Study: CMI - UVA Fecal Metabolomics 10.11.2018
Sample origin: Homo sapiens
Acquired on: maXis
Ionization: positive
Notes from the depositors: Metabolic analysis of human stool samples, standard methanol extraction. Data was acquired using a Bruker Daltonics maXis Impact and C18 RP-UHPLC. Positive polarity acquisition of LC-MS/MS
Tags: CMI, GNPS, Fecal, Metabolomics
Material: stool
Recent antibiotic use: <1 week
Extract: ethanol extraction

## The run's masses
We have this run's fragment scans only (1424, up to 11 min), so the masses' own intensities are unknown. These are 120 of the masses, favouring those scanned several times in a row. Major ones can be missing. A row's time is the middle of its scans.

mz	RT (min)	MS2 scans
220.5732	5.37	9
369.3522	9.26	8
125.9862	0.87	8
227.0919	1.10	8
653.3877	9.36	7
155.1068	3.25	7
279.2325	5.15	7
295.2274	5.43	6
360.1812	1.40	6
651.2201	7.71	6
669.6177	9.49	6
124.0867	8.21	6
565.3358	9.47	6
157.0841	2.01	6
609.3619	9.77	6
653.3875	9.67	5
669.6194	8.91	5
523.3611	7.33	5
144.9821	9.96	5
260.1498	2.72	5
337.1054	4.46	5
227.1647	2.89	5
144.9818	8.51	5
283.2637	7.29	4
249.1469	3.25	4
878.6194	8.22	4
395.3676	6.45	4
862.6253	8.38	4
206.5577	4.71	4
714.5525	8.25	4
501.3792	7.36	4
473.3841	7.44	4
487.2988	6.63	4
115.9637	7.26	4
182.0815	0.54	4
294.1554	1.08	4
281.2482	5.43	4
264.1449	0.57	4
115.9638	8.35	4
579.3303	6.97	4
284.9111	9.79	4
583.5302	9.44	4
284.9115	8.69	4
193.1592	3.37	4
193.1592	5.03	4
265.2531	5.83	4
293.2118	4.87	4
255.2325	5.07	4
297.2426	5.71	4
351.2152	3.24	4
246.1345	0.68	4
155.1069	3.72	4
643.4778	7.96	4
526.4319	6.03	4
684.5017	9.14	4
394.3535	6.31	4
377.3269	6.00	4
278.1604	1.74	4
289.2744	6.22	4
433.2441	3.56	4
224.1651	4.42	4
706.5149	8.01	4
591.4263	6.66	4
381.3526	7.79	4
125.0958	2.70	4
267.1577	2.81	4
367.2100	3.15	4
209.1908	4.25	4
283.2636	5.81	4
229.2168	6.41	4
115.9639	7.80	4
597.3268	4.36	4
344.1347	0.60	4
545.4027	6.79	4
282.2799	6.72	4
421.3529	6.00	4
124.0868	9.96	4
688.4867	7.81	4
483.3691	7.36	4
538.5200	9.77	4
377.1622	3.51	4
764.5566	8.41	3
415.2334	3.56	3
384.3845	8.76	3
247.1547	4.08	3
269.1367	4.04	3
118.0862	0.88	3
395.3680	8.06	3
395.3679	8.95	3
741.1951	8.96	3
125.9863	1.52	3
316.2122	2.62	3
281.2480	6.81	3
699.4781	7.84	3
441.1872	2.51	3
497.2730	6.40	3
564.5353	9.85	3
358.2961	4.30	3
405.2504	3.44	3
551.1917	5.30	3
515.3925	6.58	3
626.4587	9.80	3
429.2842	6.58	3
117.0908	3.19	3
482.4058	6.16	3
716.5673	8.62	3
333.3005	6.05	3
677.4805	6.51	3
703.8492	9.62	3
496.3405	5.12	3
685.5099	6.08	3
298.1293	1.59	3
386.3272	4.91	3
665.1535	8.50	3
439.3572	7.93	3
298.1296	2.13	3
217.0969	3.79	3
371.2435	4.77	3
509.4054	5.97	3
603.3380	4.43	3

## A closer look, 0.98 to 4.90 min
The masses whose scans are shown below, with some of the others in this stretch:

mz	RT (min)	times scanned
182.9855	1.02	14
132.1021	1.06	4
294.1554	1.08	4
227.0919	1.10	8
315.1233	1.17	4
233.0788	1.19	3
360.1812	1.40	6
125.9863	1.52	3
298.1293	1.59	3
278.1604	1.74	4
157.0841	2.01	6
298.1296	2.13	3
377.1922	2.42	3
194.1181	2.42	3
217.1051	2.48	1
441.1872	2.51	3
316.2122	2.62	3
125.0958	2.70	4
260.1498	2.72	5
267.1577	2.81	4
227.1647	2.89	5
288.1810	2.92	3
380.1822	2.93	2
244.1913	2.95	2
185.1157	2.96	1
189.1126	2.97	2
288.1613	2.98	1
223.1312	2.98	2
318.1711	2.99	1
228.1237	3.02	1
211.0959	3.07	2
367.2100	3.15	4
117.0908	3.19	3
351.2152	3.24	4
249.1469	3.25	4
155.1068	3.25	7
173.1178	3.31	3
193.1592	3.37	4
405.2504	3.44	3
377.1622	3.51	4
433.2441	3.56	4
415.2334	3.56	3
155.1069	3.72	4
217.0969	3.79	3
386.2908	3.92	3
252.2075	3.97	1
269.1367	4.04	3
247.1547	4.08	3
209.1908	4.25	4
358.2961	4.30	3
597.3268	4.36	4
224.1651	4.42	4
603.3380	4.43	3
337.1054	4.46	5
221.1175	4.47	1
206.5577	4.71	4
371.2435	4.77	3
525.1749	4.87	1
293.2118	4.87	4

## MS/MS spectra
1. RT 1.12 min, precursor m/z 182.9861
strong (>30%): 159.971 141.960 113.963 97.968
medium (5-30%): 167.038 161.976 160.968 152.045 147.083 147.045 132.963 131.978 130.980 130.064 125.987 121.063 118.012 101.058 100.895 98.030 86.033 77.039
Reads as inorganic or metal-containing ion. This scan alone may not settle the call.

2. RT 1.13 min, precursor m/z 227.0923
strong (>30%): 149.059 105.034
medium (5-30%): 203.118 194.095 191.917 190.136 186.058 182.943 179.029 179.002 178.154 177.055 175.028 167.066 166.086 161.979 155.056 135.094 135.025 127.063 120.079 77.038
Ion formula C11H15O5+; adduct and structure open. This scan alone may not settle the call.
Candidates for C11H14O5 [M+H]+, with the chance of each:
- Genipin, COC(=O)C1=COC(O)C2C(CO)=CCC12 0.15
- COc1c(C)c(C(O)C(=O)O)cc(C)c1O 0.04
- COC(=O)C1COC(=O)C2=C(C)CC(O)C21 0.03
- something else 0.78
Peak formulas, by exact mass:
- 77.038 C6H5+
- 105.034 C7H5O+
- 149.059 C9H9O2+ loss of C2H6O3
- 177.055 C10H9O3+

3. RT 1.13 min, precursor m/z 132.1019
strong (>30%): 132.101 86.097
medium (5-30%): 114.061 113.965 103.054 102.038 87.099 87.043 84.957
Tentatively Leucine, CC(C)CC(N)C(=O)O or a related isomer (C6H13NO2, [M+H]+). This scan alone may not settle the call.
Peak formulas, by exact mass:
- 86.097 C5H12N+ loss of CH2O2
- 87.043 C4H7O2+ loss of C2H7N
- 132.101 precursor

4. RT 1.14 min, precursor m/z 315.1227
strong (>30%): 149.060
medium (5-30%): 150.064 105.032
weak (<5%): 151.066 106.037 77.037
C18H19O5+; most likely C18H18O5 as [M+H]+. No structure assigned. This scan alone may not settle the call.
Candidates for C18H18O5 [M+H]+, with the chance of each:
- Diethylene glycol dibenzoate, O=C(OCCOCCOC(=O)c1ccccc1)c1ccccc1 0.33
- something else 0.67
Peak formulas, by exact mass:
- 149.060 C9H9O2+

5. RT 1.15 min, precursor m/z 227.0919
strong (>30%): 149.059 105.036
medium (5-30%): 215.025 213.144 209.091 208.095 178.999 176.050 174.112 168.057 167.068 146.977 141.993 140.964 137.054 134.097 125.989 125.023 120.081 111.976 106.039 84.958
Low-mass fragments fit 125.023 C6H5O3+, 120.081 C8H10N+. No confident formula. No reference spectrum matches.

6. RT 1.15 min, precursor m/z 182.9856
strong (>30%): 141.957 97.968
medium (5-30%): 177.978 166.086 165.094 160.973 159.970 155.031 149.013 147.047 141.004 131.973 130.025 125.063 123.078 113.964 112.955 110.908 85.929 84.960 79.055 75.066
Reads as inorganic or metal-containing ion.

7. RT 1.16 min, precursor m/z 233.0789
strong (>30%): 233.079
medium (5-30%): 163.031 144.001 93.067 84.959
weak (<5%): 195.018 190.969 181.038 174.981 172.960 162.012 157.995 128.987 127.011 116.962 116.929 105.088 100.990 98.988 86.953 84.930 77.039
Ion formula C11H14NaO4+; adduct and structure open. Another ion of the same compound would help confirm this.

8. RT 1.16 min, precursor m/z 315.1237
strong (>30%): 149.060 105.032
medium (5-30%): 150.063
C18H19O5+; most likely C18H18O5 as [M+H]+. No structure assigned. This scan alone may not settle the call.
Candidates for C18H18O5 [M+H]+, with the chance of each:
- Diethylene glycol dibenzoate, O=C(OCCOCCOC(=O)c1ccccc1)c1ccccc1 0.33
- something else 0.67
Peak formulas, by exact mass:
- 149.060 C9H9O2+

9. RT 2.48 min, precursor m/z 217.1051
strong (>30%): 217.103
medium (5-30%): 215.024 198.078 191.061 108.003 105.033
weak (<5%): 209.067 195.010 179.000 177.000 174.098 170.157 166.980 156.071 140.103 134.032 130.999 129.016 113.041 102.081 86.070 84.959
Mass differences fit HNCO to 174.098. No confident formula. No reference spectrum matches.

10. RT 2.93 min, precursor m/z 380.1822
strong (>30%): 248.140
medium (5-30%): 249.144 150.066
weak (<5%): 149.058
[M+H]+ of C18H25N3O6, probably CCCCCC(=O)Cc1cnc2ccn(C3OC(CO)C(O)C3O)c(=O)n12.
Candidates for C18H25N3O6 [M+H]+, with the chance of each:
- CCCCCC(=O)Cc1cnc2ccn(C3OC(CO)C(O)C3O)c(=O)n12 0.76
- something else 0.24
Peak formulas, by exact mass:
- 150.066 C7H8N3O+

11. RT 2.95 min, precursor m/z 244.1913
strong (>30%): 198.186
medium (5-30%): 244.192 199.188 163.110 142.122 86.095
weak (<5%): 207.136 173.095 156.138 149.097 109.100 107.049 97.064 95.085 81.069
Ion formula C13H26NO3+; adduct and structure open. This scan alone may not settle the call.

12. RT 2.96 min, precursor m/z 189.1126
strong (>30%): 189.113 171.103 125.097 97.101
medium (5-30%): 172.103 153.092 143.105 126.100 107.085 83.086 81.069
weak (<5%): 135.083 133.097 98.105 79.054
Ion formula C9H17O4+; adduct and structure open. This scan alone may not settle the call.
Peak formulas, by exact mass:
- 81.069 C6H9+
- 83.086 C6H11+
- 97.101 C7H13+ loss of C2H4O4
- 107.085 C8H11+
- 125.097 C8H13O+ loss of CH2O2 + H2O
- 153.092 C9H13O2+ loss of 2 H2O
- 189.113 precursor

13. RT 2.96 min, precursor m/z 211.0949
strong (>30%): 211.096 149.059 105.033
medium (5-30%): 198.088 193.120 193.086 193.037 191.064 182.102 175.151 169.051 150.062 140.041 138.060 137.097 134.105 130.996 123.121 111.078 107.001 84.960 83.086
Low-mass fragments fit 83.086 C6H11+. No confident formula. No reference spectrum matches.

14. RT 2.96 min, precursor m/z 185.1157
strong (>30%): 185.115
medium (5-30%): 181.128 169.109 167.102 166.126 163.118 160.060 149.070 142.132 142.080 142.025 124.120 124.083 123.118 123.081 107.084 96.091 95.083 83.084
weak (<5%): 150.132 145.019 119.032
Low-mass fragments fit 123.081 C8H11O+. No confident formula. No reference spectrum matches.

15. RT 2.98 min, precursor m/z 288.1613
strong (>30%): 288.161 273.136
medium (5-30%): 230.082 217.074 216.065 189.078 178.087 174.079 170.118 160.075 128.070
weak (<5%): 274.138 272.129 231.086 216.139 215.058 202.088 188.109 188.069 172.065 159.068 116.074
Low-mass fragments fit 170.118 C9H16NO2+. No confident formula. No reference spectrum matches.

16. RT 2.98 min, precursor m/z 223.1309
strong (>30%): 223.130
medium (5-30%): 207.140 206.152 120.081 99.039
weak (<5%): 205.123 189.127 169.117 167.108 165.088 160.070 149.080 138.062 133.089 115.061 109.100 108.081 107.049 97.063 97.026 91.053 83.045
No confident formula. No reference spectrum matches.

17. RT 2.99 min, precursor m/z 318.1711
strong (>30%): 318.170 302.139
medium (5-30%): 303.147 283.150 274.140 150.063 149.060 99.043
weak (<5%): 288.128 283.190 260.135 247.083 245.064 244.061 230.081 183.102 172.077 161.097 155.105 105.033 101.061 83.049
Best ion formula, uncertain: C18H24NO4+. This scan alone may not settle the call.
Peak formulas, by exact mass:
- 83.049 C5H7O+
- 99.043 C5H7O2+
- 101.061 C5H9O2+
- 105.033 C7H5O+
- 149.060 C9H9O2+
- 183.102 C10H15O3+
- 230.081 C13H12NO3+ loss of C5H12O
- 302.139 C17H20NO4+ loss of CH4
- 303.147 C17H21NO4+•
- 318.170 precursor

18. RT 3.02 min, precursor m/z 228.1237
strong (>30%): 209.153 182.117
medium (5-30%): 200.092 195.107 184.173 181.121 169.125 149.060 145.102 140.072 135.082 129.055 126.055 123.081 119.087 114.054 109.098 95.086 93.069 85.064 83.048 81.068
Best ion formula, uncertain: C11H18NO4+.

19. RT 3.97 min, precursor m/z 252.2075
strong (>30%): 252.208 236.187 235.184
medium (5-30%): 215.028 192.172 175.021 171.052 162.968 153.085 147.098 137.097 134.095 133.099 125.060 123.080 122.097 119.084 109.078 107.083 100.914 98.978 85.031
Low-mass fragments fit 123.080 C8H11O+, 122.097 C8H12N+. No confident formula. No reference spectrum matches.

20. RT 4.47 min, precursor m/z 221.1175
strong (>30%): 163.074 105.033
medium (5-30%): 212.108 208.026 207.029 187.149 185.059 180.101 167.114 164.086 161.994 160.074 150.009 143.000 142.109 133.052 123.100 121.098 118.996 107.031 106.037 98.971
Best ion formula, uncertain: C13H17O3+.

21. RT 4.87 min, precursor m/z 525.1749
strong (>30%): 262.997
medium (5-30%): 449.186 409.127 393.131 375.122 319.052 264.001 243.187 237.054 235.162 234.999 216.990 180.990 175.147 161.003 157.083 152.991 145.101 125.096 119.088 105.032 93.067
Mass differences fit C5H8O4 to 393.131. Low-mass fragments fit 145.101 C11H13+, 125.096 C8H13O+. No confident formula. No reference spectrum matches.

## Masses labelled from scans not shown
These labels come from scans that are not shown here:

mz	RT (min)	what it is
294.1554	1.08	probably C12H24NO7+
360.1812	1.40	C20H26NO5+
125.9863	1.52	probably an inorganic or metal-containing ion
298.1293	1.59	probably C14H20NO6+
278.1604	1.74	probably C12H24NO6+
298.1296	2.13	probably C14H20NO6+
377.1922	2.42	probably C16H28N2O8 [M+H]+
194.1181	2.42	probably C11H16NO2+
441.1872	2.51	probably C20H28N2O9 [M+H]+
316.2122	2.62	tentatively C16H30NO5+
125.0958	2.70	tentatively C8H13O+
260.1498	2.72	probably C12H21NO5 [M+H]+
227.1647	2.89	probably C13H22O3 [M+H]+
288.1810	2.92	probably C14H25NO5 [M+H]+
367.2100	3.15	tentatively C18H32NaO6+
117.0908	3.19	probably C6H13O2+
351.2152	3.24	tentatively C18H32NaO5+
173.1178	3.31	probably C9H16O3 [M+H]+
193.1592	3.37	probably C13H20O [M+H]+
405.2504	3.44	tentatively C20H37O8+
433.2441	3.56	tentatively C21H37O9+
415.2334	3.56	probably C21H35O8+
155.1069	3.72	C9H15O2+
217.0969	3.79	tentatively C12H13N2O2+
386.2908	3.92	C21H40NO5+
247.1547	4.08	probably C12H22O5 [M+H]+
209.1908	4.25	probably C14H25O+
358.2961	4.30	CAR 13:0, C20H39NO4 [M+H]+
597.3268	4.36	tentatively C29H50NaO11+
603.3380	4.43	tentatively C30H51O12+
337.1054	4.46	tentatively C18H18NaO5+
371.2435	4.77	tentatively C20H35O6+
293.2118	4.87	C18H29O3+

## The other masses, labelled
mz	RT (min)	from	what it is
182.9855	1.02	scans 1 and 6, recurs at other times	probably an inorganic or metal-containing ion (perhaps background, or a peak's tail)
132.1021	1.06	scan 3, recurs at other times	tentatively Leucine or an isomer, C6H13NO2 [M+H]+ (perhaps background, or a peak's tail)
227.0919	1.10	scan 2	probably C11H15O5+
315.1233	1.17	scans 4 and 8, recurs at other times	probably C18H18O5 [M+H]+ (perhaps background, or a peak's tail)
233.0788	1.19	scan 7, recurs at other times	probably C11H14NaO4+ (perhaps background, or a peak's tail)
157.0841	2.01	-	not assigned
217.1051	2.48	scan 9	not assigned
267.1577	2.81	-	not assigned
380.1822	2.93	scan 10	likely CCCCCC(=O)Cc1cnc2ccn(C3OC(CO)C(O)C3O)c(=O)n12, C18H25N3O6 [M+H]+
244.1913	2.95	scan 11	probably C13H26NO3+
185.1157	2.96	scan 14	not assigned
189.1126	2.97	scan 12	probably C9H17O4+
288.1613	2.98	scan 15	not assigned
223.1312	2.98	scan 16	not assigned
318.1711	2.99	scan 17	tentatively C18H24NO4+
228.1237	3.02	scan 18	tentatively C11H18NO4+
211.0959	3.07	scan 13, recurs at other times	not assigned (perhaps background, or a peak's tail)
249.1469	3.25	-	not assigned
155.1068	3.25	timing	probably [M+H-H2O]+ of the molecule that gives 173.1178 (C9H16O3)
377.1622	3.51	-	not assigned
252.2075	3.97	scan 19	not assigned
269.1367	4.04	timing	probably [M+Na]+ of the molecule that gives 247.1547 (C12H22O5)
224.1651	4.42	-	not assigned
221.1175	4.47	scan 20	tentatively C13H17O3+
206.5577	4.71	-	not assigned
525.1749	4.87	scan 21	not assigned

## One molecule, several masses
- At 3.31 min, 2 masses probably come from one molecule, C9H16O3: 173.1178 [M+H]+ and 155.1068 [M+H-H2O]+.
- At 4.08 min, 2 masses probably come from one molecule, C12H22O5: 247.1547 [M+H]+ and 269.1367 [M+Na]+.